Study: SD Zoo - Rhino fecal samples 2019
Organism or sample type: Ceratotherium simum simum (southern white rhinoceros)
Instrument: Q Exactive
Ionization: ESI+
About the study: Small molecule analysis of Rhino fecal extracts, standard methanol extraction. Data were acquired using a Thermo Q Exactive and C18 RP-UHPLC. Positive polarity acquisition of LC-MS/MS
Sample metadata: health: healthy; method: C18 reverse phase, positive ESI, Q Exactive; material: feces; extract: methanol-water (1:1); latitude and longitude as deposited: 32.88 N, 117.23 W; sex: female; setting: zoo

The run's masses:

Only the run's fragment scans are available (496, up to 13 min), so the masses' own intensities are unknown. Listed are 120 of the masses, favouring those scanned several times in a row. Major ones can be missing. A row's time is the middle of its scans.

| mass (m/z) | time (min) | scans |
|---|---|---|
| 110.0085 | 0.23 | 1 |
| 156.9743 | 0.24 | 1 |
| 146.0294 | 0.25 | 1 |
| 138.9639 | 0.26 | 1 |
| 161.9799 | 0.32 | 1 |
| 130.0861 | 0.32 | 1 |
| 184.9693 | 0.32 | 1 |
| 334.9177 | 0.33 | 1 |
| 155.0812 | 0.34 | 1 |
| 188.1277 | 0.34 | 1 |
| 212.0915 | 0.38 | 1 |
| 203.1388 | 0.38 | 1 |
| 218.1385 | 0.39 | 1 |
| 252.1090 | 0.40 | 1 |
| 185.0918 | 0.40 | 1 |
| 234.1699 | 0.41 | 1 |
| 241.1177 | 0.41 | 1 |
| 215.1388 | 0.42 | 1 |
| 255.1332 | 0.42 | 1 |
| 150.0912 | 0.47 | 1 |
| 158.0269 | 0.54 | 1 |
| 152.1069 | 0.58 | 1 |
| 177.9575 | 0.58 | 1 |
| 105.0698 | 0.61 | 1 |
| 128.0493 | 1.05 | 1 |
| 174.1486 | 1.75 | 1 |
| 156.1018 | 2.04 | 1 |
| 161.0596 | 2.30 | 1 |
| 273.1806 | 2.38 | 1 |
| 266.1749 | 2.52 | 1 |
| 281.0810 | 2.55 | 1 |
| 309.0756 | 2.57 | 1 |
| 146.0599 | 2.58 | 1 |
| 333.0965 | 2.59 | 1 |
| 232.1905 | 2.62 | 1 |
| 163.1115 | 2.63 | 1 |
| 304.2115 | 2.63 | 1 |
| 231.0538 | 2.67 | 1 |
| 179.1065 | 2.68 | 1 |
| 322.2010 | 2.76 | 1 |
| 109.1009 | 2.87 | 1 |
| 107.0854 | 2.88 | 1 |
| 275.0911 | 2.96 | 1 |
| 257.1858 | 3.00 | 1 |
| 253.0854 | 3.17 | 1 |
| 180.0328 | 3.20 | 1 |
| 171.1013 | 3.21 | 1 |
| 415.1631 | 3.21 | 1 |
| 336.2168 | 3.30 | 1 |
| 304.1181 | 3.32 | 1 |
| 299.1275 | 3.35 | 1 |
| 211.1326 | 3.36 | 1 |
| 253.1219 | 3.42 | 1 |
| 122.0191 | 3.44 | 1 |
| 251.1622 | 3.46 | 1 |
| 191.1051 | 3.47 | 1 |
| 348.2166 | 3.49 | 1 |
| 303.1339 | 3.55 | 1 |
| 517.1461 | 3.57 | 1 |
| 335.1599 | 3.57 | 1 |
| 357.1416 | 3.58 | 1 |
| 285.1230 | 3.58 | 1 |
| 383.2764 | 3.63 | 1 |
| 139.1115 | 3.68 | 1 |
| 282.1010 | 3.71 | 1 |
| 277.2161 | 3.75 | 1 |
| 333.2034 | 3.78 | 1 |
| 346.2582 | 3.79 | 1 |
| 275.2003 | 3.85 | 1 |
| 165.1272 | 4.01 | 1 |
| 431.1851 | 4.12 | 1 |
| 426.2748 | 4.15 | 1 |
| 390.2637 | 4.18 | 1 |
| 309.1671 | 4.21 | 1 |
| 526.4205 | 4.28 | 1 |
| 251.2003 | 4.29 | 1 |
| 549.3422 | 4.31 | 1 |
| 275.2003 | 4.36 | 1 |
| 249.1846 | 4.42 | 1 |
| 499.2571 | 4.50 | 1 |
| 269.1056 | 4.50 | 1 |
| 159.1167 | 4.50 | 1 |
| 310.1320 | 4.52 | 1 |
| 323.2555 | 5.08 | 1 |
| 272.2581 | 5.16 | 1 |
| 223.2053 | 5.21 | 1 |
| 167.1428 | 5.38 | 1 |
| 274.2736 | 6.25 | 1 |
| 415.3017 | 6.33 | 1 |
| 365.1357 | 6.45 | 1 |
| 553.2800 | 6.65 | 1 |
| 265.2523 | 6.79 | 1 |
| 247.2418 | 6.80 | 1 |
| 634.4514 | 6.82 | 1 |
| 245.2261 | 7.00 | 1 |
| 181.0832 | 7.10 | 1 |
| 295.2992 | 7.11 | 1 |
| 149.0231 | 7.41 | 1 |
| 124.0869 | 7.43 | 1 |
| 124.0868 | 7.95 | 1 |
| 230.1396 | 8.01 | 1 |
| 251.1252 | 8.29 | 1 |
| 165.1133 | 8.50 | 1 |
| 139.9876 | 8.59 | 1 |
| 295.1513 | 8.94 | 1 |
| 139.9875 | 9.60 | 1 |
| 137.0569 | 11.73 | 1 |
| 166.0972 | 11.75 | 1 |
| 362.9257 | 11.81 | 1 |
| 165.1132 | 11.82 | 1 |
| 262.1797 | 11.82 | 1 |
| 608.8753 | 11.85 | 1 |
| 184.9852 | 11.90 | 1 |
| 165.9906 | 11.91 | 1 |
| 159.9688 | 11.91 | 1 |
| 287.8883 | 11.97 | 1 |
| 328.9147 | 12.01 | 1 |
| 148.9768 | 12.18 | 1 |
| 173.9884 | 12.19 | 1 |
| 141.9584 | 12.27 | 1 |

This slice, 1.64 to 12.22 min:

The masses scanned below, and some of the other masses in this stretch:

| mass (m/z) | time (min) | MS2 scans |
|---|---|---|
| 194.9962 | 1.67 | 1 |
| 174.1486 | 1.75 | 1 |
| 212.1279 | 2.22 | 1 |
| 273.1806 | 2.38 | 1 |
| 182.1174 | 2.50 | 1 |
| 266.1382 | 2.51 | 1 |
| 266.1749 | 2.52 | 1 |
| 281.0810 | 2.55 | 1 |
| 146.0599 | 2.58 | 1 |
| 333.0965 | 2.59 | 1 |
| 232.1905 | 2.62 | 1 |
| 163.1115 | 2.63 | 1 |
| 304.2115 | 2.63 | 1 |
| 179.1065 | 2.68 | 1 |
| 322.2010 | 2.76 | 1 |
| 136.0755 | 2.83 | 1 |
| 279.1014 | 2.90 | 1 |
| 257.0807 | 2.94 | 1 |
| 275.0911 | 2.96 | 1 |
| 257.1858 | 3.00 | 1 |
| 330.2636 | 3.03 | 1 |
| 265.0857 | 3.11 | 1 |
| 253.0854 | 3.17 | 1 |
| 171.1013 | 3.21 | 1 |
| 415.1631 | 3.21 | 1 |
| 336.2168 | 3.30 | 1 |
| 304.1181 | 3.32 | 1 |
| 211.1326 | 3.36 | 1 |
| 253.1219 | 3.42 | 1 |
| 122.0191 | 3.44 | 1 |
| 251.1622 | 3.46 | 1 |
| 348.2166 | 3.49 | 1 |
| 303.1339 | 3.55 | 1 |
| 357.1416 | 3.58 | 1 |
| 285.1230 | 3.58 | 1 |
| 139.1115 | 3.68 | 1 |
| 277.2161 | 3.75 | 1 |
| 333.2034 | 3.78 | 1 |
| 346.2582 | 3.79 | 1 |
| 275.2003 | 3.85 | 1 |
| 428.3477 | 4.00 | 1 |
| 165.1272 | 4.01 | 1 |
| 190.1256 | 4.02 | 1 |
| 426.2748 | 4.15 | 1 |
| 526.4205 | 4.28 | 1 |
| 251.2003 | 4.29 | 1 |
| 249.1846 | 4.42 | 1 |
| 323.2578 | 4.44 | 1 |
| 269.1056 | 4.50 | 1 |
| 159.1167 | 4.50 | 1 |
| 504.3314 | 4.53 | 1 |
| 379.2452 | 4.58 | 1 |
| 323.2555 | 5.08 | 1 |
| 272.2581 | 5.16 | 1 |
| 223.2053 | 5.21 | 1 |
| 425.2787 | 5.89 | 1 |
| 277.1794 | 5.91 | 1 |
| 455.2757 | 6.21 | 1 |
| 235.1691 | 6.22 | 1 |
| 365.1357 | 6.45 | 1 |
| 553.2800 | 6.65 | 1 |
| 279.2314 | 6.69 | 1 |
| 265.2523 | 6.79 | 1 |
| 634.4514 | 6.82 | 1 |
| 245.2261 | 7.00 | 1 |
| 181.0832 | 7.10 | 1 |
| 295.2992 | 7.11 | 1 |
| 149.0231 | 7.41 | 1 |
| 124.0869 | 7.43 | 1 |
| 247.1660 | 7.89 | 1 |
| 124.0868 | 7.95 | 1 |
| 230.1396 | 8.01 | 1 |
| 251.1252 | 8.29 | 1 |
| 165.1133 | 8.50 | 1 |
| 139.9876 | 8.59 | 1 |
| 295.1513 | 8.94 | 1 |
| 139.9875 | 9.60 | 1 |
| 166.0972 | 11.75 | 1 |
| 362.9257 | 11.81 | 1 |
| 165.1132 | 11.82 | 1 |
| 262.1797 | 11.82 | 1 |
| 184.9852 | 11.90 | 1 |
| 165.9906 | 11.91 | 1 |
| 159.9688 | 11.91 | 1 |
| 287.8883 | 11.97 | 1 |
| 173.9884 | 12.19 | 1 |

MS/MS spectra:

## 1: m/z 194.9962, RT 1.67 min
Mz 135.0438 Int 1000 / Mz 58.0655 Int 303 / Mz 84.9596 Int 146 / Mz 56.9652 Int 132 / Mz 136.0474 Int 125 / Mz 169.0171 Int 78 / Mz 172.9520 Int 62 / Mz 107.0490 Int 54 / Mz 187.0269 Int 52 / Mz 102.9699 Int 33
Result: Formula: undetermined. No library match.

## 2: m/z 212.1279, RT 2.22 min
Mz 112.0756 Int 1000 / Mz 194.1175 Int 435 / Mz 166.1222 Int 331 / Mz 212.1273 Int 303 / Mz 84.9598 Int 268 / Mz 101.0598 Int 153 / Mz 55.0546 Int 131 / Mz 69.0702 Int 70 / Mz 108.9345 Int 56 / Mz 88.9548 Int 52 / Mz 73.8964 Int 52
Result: The ion is C11H18NO3+.
Fragment ions:
  212.1273: C11H18NO3+ precursor
  194.1175: C11H16NO2+
  166.1222: C10H16NO+
  112.0756: C6H10NO+
  101.0598: C5H9O2+
  69.0702: C5H9+
  55.0546: C4H7+

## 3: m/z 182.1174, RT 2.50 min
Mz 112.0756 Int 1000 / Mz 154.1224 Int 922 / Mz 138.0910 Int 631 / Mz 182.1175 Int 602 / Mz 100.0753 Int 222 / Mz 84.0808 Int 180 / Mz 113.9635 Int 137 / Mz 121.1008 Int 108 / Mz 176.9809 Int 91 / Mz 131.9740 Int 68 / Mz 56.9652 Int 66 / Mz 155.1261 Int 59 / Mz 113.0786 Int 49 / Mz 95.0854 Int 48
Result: The ion is C10H16NO2+.
Fragment ions:
  182.1175: C10H16NO2+ precursor
  154.1224: C9H16NO+
  138.0910: C8H12NO+
  121.1008: C9H13+
  112.0756: C6H10NO+
  100.0753: C5H10NO+
  95.0854: C7H11+
  84.0808: C5H10N+
Chance of each structure for C10H17NO3 [M+H-H2O]+:
  44% 5-(2-oxopiperidin-1-yl)pentanoic acid, O=C(O)CCCCN1CCCCC1=O
  56% other

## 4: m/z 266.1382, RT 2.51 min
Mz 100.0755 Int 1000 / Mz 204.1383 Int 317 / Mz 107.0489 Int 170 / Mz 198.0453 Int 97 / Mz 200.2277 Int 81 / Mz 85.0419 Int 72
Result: The ion is C14H20NO4+.
Fragment ions:
  204.1383: C13H18NO+
  107.0489: C7H7O+
  100.0755: C5H10NO+

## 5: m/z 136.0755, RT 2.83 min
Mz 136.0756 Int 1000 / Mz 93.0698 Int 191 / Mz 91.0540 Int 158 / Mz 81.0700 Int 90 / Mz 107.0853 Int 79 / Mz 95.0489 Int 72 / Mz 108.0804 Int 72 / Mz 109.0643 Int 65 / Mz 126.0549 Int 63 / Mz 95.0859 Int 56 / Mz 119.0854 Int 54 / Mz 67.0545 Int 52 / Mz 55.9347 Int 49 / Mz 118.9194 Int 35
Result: The ion is C8H10NO+.
Fragment ions:
  136.0756: C8H10NO+ precursor
  109.0643: C7H9O+
  108.0804: C7H10N+
  95.0489: C6H7O+
  93.0698: C7H9+
  91.0540: C7H7+
  81.0700: C6H9+
  67.0545: C5H7+

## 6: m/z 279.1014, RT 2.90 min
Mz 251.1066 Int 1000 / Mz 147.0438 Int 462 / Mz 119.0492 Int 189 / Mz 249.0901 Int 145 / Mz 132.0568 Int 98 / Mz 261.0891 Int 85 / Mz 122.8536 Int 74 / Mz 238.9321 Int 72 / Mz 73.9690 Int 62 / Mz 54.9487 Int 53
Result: The ion is C18H15O3+.
Fragment ions:
  251.1066: C17H15O2+
  249.0901: C17H13O2+
  147.0438: C9H7O2+
  119.0492: C8H7O+

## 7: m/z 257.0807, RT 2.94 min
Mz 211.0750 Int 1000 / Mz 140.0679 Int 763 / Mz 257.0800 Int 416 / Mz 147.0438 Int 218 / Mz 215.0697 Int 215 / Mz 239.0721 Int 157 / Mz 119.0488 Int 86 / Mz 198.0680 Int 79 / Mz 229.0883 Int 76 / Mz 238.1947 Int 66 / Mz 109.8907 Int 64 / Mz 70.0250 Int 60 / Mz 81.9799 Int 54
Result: The ion is C15H13O4+.
Fragment ions:
  257.0800: C15H13O4+ precursor
  215.0697: C13H11O3+
  211.0750: C14H11O2+
  147.0438: C9H7O2+
  119.0488: C8H7O+

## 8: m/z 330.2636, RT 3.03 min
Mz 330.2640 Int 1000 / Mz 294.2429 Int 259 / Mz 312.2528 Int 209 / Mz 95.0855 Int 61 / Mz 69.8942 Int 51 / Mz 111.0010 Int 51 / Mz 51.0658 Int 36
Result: Likely formula C18H35NO4 ([M+H]+, ion C18H36NO4+).
Fragment ions:
  330.2640: C18H36NO4+ precursor
  312.2528: C18H34NO3+
  294.2429: C18H32NO2+
  95.0855: C7H11+

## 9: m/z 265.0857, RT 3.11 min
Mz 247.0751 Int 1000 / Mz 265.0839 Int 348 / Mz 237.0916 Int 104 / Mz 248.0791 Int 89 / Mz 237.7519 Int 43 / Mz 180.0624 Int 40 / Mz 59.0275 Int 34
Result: Likely formula C17H12O3 ([M+H]+, ion C17H13O3+).
Fragment ions:
  265.0839: C17H13O3+ precursor
  247.0751: C17H11O2+
  237.0916: C16H13O2+

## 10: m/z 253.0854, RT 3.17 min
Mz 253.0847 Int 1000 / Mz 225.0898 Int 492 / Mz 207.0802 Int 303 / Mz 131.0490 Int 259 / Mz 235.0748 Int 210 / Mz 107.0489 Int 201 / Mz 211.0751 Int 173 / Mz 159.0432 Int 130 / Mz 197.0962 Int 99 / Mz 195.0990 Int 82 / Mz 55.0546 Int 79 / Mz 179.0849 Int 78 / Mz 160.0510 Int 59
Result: The ion is C16H13O3+.
Fragment ions:
  253.0847: C16H13O3+ precursor
  235.0748: C16H11O2+
  211.0751: C14H11O2+
  207.0802: C15H11O+
  197.0962: C14H13O+
  179.0849: C14H11+
  160.0510: C10H8O2+•
  159.0432: C10H7O2+
  131.0490: C9H7O+
  107.0489: C7H7O+
  55.0546: C4H7+

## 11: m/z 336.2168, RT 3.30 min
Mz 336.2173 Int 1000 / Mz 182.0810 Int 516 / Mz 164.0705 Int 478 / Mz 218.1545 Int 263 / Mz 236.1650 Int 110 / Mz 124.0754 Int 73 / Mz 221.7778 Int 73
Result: The ion is C19H30NO4+.
Fragment ions:
  336.2173: C19H30NO4+ precursor
  236.1650: C14H22NO2+
  218.1545: C14H20NO+
  182.0810: C9H12NO3+
  164.0705: C9H10NO2+
  124.0754: C7H10NO+

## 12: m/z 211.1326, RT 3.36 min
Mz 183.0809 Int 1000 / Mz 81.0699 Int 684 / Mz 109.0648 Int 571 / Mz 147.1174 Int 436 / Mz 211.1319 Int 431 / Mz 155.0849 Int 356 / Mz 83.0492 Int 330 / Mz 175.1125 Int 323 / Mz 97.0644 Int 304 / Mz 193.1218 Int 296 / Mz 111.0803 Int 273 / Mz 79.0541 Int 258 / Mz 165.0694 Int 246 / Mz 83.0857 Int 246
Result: The ion is C12H19O3+.
Fragment ions:
  211.1319: C12H19O3+ precursor
  193.1218: C12H17O2+
  175.1125: C12H15O+
  147.1174: C11H15+
  111.0803: C7H11O+
  109.0648: C7H9O+
  97.0644: C6H9O+
  83.0857: C6H11+
  83.0492: C5H7O+
  81.0699: C6H9+
  79.0541: C6H7+

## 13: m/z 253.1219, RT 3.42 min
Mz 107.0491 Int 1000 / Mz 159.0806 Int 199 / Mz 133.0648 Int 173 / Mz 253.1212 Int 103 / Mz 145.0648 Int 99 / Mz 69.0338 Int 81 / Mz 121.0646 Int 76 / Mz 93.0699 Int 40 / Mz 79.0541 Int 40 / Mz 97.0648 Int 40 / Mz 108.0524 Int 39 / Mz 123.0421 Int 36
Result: The ion is C17H17O2+.
Fragment ions:
  253.1212: C17H17O2+ precursor
  159.0806: C11H11O+
  145.0648: C10H9O+
  133.0648: C9H9O+
  121.0646: C8H9O+
  107.0491: C7H7O+
  97.0648: C6H9O+
  93.0699: C7H9+
  79.0541: C6H7+
  69.0338: C4H5O+

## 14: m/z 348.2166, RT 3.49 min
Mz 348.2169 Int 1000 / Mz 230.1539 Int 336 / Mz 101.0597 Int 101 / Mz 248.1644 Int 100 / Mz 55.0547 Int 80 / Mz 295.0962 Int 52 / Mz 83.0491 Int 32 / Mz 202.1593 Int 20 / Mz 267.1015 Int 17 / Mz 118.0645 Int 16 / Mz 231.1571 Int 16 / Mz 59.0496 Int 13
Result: Ion formula probably C20H30NO4+.
Fragment ions:
  348.2169: C20H30NO4+ precursor
  248.1644: C15H22NO2+
  230.1539: C15H20NO+
  202.1593: C14H20N+
  118.0645: C8H8N+
  101.0597: C5H9O2+
  83.0491: C5H7O+
  55.0547: C4H7+

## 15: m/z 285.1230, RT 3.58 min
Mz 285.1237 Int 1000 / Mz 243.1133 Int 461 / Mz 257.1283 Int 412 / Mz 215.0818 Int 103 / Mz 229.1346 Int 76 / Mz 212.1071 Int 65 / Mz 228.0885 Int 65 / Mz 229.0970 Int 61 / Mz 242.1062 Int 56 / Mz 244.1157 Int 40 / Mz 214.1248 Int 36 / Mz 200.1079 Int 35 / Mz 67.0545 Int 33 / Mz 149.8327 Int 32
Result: The ion is C16H17N2O3+.
Fragment ions:
  285.1237: C16H17N2O3+ precursor
  257.1283: C15H17N2O2+
  243.1133: C14H15N2O2+
  229.0970: C13H13N2O2+
  228.0885: C13H12N2O2+•
  215.0818: C12H11N2O2+
  212.1071: C14H14NO+
  67.0545: C5H7+
Chance of each structure for C16H16N2O3 [M+H]+:
  6% CCCc1cc(=O)[nH]c2c1C(=O)C1=C(NC=CC1C)C2=O
  4% CCC1=C(C)C(=O)n2c1cc1c(C)c(C=O)c(C)n1c2=O
  90% other

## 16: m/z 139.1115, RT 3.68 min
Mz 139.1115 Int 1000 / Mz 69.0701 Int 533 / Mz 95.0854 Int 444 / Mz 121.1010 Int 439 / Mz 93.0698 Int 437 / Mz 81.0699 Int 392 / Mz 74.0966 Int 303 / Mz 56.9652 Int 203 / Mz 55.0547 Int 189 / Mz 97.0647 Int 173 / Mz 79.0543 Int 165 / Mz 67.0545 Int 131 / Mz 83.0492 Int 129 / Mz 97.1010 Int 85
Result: The ion is C9H15O+.
Fragment ions:
  139.1115: C9H15O+ precursor
  121.1010: C9H13+
  97.1010: C7H13+
  97.0647: C6H9O+
  95.0854: C7H11+
  93.0698: C7H9+
  83.0492: C5H7O+
  81.0699: C6H9+
  79.0543: C6H7+
  69.0701: C5H9+
  67.0545: C5H7+
  55.0547: C4H7+

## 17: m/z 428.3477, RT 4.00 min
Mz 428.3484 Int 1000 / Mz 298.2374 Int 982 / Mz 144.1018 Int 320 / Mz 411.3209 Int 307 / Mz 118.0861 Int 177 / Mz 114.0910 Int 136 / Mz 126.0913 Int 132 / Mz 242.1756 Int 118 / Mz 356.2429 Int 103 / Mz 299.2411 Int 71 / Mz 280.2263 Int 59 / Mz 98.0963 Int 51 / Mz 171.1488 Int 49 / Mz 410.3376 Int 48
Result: Ion formula probably C23H46N3O4+.
Fragment ions:
  428.3484: C23H46N3O4+ precursor
  411.3209: C23H43N2O4+
  410.3376: C23H44N3O3+
  298.2374: C17H32NO3+
  280.2263: C17H30NO2+
  242.1756: C13H24NO3+
  171.1488: C9H19N2O+
  144.1018: C7H14NO2+
  126.0913: C7H12NO+
  118.0861: C5H12NO2+
  114.0910: C6H12NO+
  98.0963: C6H12N+
Chance of each structure for C23H45N3O4 [M+H]+:
  18% CC(=O)NCCCCNCCCNC(=O)CCCCCCCCCCCCC(=O)O (in silico)
  82% other

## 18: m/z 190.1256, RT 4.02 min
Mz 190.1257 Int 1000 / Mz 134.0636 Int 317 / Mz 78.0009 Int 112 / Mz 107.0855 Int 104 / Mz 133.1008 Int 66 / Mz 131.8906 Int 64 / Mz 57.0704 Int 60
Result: Likely formula C9H19NOS ([M+H]+, ion C9H20NOS+).
Fragment ions:
  190.1257: C9H20NOS+ precursor
  134.0636: C5H12NOS+
  107.0855: C8H11+
  78.0009: CH4NOS+
  57.0704: C4H9+

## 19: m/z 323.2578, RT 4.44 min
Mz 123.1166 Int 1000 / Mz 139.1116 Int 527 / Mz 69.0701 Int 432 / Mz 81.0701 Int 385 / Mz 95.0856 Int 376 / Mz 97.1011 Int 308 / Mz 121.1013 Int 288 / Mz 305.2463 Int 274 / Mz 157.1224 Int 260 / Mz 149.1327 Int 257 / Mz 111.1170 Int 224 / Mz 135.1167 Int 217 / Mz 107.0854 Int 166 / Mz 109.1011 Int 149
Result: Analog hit: FA 18:1 | [M+H-H2O]+ | delta +58.0055 | +C2H2O2. That gives C20H35O3+. The scaffold is a hypothesis.
Fragment ions:
  149.1327: C11H17+
  139.1116: C9H15O+
  135.1167: C10H15+
  123.1166: C9H15+
  121.1013: C9H13+
  111.1170: C8H15+
  109.1011: C8H13+
  107.0854: C8H11+
  97.1011: C7H13+
  95.0856: C7H11+
  81.0701: C6H9+
  69.0701: C5H9+

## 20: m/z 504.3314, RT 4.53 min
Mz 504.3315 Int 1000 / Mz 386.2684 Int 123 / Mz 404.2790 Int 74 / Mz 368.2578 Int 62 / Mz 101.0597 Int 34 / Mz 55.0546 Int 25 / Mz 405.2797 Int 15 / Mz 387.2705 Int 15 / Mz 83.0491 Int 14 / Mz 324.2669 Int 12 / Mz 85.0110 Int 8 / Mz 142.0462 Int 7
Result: Ion formula probably C29H46NO6+.
Fragment ions:
  504.3315: C29H46NO6+ precursor
  404.2790: C24H38NO4+
  386.2684: C24H36NO3+
  368.2578: C24H34NO2+
  101.0597: C5H9O2+
  83.0491: C5H7O+
  55.0546: C4H7+

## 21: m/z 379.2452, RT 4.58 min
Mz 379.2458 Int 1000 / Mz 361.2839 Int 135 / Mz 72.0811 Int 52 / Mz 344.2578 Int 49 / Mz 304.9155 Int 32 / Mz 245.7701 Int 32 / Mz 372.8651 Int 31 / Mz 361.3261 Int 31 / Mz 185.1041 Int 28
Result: Ion formula probably C20H36NaO5+. The call may need more than this one scan.

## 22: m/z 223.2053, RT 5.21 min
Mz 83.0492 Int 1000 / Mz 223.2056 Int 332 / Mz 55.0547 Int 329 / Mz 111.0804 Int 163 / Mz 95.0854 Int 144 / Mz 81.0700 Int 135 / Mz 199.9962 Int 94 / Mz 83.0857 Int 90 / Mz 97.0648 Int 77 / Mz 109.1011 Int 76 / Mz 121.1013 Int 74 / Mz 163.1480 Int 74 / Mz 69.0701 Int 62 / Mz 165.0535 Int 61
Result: The ion is C15H27O+.
Fragment ions:
  223.2056: C15H27O+ precursor
  163.1480: C12H19+
  121.1013: C9H13+
  111.0804: C7H11O+
  109.1011: C8H13+
  97.0648: C6H9O+
  95.0854: C7H11+
  83.0857: C6H11+
  83.0492: C5H7O+
  81.0700: C6H9+
  69.0701: C5H9+
  55.0547: C4H7+

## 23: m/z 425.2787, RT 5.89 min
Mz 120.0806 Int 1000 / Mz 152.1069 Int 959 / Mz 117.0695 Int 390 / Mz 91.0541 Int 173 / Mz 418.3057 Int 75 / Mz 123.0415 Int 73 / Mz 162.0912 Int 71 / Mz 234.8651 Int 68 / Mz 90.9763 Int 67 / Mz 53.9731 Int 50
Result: Likely formula C26H36N2O3 ([M+H]+, ion C26H37N2O3+). Likely class: Carboxylic acids and derivatives.
Fragment ions:
  162.0912: C10H12NO+
  152.1069: C9H14NO+
  120.0806: C8H10N+
  117.0695: C9H9+
  91.0541: C7H7+
Chance of each structure for C26H36N2O3 [M+H]+:
  20% CCCCCCCC(=O)NC(Cc1ccccc1)C(=O)NC(CO)Cc1ccccc1 (in silico)
  80% other

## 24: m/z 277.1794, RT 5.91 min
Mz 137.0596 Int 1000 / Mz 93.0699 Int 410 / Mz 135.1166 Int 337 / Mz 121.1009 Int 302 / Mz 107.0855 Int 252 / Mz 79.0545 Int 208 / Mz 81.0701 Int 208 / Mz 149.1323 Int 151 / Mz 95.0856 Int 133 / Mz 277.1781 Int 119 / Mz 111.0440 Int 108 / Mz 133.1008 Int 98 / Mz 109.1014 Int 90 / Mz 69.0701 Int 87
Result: The ion is C17H25O3+.
Fragment ions:
  277.1781: C17H25O3+ precursor
  149.1323: C11H17+
  137.0596: C8H9O2+
  135.1166: C10H15+
  133.1008: C10H13+
  121.1009: C9H13+
  111.0440: C6H7O2+
  109.1014: C8H13+
  107.0855: C8H11+
  95.0856: C7H11+
  93.0699: C7H9+
  81.0701: C6H9+
  79.0545: C6H7+
  69.0701: C5H9+

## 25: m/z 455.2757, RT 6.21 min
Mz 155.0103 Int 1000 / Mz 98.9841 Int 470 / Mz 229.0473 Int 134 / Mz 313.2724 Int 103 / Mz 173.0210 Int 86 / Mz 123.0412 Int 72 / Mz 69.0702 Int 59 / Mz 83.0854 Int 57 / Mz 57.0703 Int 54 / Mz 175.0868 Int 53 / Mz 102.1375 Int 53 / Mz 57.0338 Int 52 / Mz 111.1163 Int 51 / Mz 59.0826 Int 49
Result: Likely formula C21H43O8P ([M+H]+, ion C21H44O8P+). Likely class: Glycerophospholipids.
Fragment ions:
  229.0473: C6H14O7P+
  173.0210: C3H10O6P+
  155.0103: C3H8O5P+
  111.1163: C8H15+
  98.9841: H4O4P+
  83.0854: C6H11+
  69.0702: C5H9+
  57.0703: C4H9+
  57.0338: C3H5O+

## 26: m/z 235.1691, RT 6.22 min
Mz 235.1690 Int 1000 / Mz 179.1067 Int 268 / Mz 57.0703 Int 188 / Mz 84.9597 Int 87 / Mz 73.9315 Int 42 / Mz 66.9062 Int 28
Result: Likely formula C15H22O2 ([M+H]+, ion C15H23O2+).
Fragment ions:
  235.1690: C15H23O2+ precursor
  179.1067: C11H15O2+
  57.0703: C4H9+

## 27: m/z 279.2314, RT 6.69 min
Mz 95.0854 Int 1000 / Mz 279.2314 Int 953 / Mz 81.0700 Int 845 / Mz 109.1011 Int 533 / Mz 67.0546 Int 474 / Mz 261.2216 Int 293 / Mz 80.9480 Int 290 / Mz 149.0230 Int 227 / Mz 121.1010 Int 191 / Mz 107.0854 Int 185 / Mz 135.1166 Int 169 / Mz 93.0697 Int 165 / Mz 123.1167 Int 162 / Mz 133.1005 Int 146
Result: The ion is C18H31O2+.
Fragment ions:
  279.2314: C18H31O2+ precursor
  261.2216: C18H29O+
  135.1166: C10H15+
  133.1005: C10H13+
  123.1167: C9H15+
  121.1010: C9H13+
  109.1011: C8H13+
  107.0854: C8H11+
  95.0854: C7H11+
  93.0697: C7H9+
  81.0700: C6H9+
  67.0546: C5H7+

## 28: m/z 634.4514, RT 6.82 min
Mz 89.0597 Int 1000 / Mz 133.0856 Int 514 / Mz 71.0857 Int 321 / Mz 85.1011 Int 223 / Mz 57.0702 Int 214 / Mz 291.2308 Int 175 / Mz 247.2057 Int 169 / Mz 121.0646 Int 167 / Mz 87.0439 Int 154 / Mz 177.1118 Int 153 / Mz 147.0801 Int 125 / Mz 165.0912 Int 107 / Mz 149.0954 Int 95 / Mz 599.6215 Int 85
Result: C33H60O10, [M+NH4]+: Nonoxynol-9 or an isomer (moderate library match). C(COCCOCCOCCOCCOCCO)OCCOCCOCCOc1ccc(CCCCCCCCC)cc1. (Benzenoids / Phenol ethers).
Fragment ions:
  291.2308: C19H31O2+
  247.2057: C17H27O+
  177.1118: C8H17O4+
  165.0912: C10H13O2+
  149.0954: C10H13O+
  147.0801: C10H11O+
  133.0856: C6H13O3+
  121.0646: C8H9O+
  89.0597: C4H9O2+
  87.0439: C4H7O2+
  85.1011: C6H13+
  71.0857: C5H11+
  57.0702: C4H9+

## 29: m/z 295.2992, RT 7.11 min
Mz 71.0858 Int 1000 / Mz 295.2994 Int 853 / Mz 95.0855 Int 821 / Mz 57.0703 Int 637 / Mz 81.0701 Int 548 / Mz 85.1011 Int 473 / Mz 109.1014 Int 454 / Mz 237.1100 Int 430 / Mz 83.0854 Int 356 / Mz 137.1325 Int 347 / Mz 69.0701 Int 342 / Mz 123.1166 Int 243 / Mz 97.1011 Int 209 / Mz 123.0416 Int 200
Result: The ion is C20H39O+.
Fragment ions:
  295.2994: C20H39O+ precursor
  137.1325: C10H17+
  123.1166: C9H15+
  109.1014: C8H13+
  97.1011: C7H13+
  95.0855: C7H11+
  85.1011: C6H13+
  83.0854: C6H11+
  81.0701: C6H9+
  71.0858: C5H11+
  69.0701: C5H9+
  57.0703: C4H9+

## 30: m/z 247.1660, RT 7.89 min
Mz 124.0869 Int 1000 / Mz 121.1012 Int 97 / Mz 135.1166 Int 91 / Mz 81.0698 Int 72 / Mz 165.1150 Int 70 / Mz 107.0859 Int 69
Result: The ion is C12H19N6+.
Fragment ions:
  124.0869: C6H10N3+
  107.0859: C8H11+
  81.0698: C6H9+

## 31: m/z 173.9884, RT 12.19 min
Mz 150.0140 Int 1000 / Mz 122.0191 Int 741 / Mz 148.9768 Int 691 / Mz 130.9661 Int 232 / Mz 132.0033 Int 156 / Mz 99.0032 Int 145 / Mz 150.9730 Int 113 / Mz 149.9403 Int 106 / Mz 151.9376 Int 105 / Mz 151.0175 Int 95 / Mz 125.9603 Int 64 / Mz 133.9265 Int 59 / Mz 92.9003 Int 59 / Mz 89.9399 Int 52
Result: Reads as inorganic or metal-containing ion.

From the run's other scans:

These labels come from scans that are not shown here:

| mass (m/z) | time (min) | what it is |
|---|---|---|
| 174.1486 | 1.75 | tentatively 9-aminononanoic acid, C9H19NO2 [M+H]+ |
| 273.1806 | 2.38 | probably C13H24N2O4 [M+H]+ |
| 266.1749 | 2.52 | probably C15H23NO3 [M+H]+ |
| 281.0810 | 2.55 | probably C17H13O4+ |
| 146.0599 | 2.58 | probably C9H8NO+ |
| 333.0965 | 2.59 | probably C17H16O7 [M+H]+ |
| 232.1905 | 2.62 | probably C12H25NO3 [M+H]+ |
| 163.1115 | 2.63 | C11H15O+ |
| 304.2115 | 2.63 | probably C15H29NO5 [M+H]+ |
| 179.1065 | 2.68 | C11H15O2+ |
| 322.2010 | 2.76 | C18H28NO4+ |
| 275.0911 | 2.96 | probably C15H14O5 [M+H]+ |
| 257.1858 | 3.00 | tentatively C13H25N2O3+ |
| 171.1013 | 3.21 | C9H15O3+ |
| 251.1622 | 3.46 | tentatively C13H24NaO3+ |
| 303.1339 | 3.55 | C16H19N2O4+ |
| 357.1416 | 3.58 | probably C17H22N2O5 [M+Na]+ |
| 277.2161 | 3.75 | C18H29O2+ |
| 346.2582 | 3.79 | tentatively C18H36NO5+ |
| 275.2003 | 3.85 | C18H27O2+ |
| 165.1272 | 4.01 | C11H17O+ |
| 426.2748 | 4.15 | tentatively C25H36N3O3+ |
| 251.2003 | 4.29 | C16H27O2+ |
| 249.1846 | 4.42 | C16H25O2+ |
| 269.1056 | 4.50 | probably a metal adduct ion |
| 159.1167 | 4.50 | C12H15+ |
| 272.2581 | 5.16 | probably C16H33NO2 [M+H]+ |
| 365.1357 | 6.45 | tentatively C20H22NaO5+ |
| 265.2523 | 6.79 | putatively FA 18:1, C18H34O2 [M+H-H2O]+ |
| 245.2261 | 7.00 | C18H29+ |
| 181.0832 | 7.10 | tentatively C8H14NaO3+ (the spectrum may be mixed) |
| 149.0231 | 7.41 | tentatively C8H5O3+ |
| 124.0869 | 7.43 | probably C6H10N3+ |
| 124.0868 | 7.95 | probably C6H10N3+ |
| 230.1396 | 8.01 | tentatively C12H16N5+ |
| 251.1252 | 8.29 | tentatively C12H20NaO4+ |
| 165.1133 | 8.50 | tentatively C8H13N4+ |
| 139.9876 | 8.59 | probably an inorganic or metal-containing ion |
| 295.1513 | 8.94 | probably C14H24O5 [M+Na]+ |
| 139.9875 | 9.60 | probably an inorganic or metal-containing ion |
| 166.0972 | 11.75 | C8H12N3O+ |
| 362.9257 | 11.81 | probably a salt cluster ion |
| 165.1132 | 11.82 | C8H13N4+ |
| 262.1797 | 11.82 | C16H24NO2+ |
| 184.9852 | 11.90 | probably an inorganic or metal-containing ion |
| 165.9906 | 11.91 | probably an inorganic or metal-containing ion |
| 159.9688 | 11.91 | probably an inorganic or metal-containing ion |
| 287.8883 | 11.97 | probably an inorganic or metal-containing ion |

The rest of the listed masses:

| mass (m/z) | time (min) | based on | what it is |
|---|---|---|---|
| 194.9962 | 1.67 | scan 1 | unknown |
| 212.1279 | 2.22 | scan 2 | C11H18NO3+ |
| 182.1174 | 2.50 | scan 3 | C10H16NO2+ |
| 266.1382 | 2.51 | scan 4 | C14H20NO4+ |
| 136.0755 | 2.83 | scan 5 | C8H10NO+ |
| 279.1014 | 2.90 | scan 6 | C18H15O3+ |
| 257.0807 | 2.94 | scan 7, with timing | probably [M+H-H2O]+ of the molecule that gives 275.0911 (C15H14O5) |
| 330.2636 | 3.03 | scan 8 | probably C18H35NO4 [M+H]+ |
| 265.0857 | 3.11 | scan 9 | probably C17H12O3 [M+H]+ |
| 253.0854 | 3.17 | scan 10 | C16H13O3+ |
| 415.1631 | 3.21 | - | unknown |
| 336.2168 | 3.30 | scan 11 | C19H30NO4+ |
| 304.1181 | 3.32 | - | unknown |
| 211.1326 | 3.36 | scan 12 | C12H19O3+ |
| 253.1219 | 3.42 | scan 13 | C17H17O2+ |
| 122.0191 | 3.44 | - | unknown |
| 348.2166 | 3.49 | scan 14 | tentatively C20H30NO4+ |
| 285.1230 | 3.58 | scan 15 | C16H17N2O3+ |
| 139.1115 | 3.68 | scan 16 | C9H15O+ |
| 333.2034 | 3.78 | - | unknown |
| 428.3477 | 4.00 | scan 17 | tentatively C23H46N3O4+ |
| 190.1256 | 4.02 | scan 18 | probably C9H19NOS [M+H]+ |
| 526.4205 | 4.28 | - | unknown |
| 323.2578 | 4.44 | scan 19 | C20H35O3+ |
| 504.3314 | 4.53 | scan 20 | tentatively C29H46NO6+ |
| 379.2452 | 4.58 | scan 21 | tentatively C20H36NaO5+ |
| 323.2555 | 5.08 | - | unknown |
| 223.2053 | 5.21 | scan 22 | C15H27O+ |
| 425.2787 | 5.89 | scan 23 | probably C26H36N2O3 [M+H]+ |
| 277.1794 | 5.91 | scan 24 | C17H25O3+ |
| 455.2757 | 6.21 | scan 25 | probably C21H43O8P [M+H]+ |
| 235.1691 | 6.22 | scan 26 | probably C15H22O2 [M+H]+ |
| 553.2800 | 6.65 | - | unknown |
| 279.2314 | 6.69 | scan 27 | C18H31O2+ |
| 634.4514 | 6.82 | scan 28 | tentatively Nonoxynol-9 or an isomer, C33H60O10 [M+NH4]+, usually a lab contaminant |
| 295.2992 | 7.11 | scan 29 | C20H39O+ |
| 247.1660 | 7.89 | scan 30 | C12H19N6+ |
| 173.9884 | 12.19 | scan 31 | probably an inorganic or metal-containing ion |

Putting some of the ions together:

- At 2.96 min, 2 masses probably come from one molecule, C15H14O5: 275.0911 [M+H]+ and 257.0807 [M+H-H2O]+.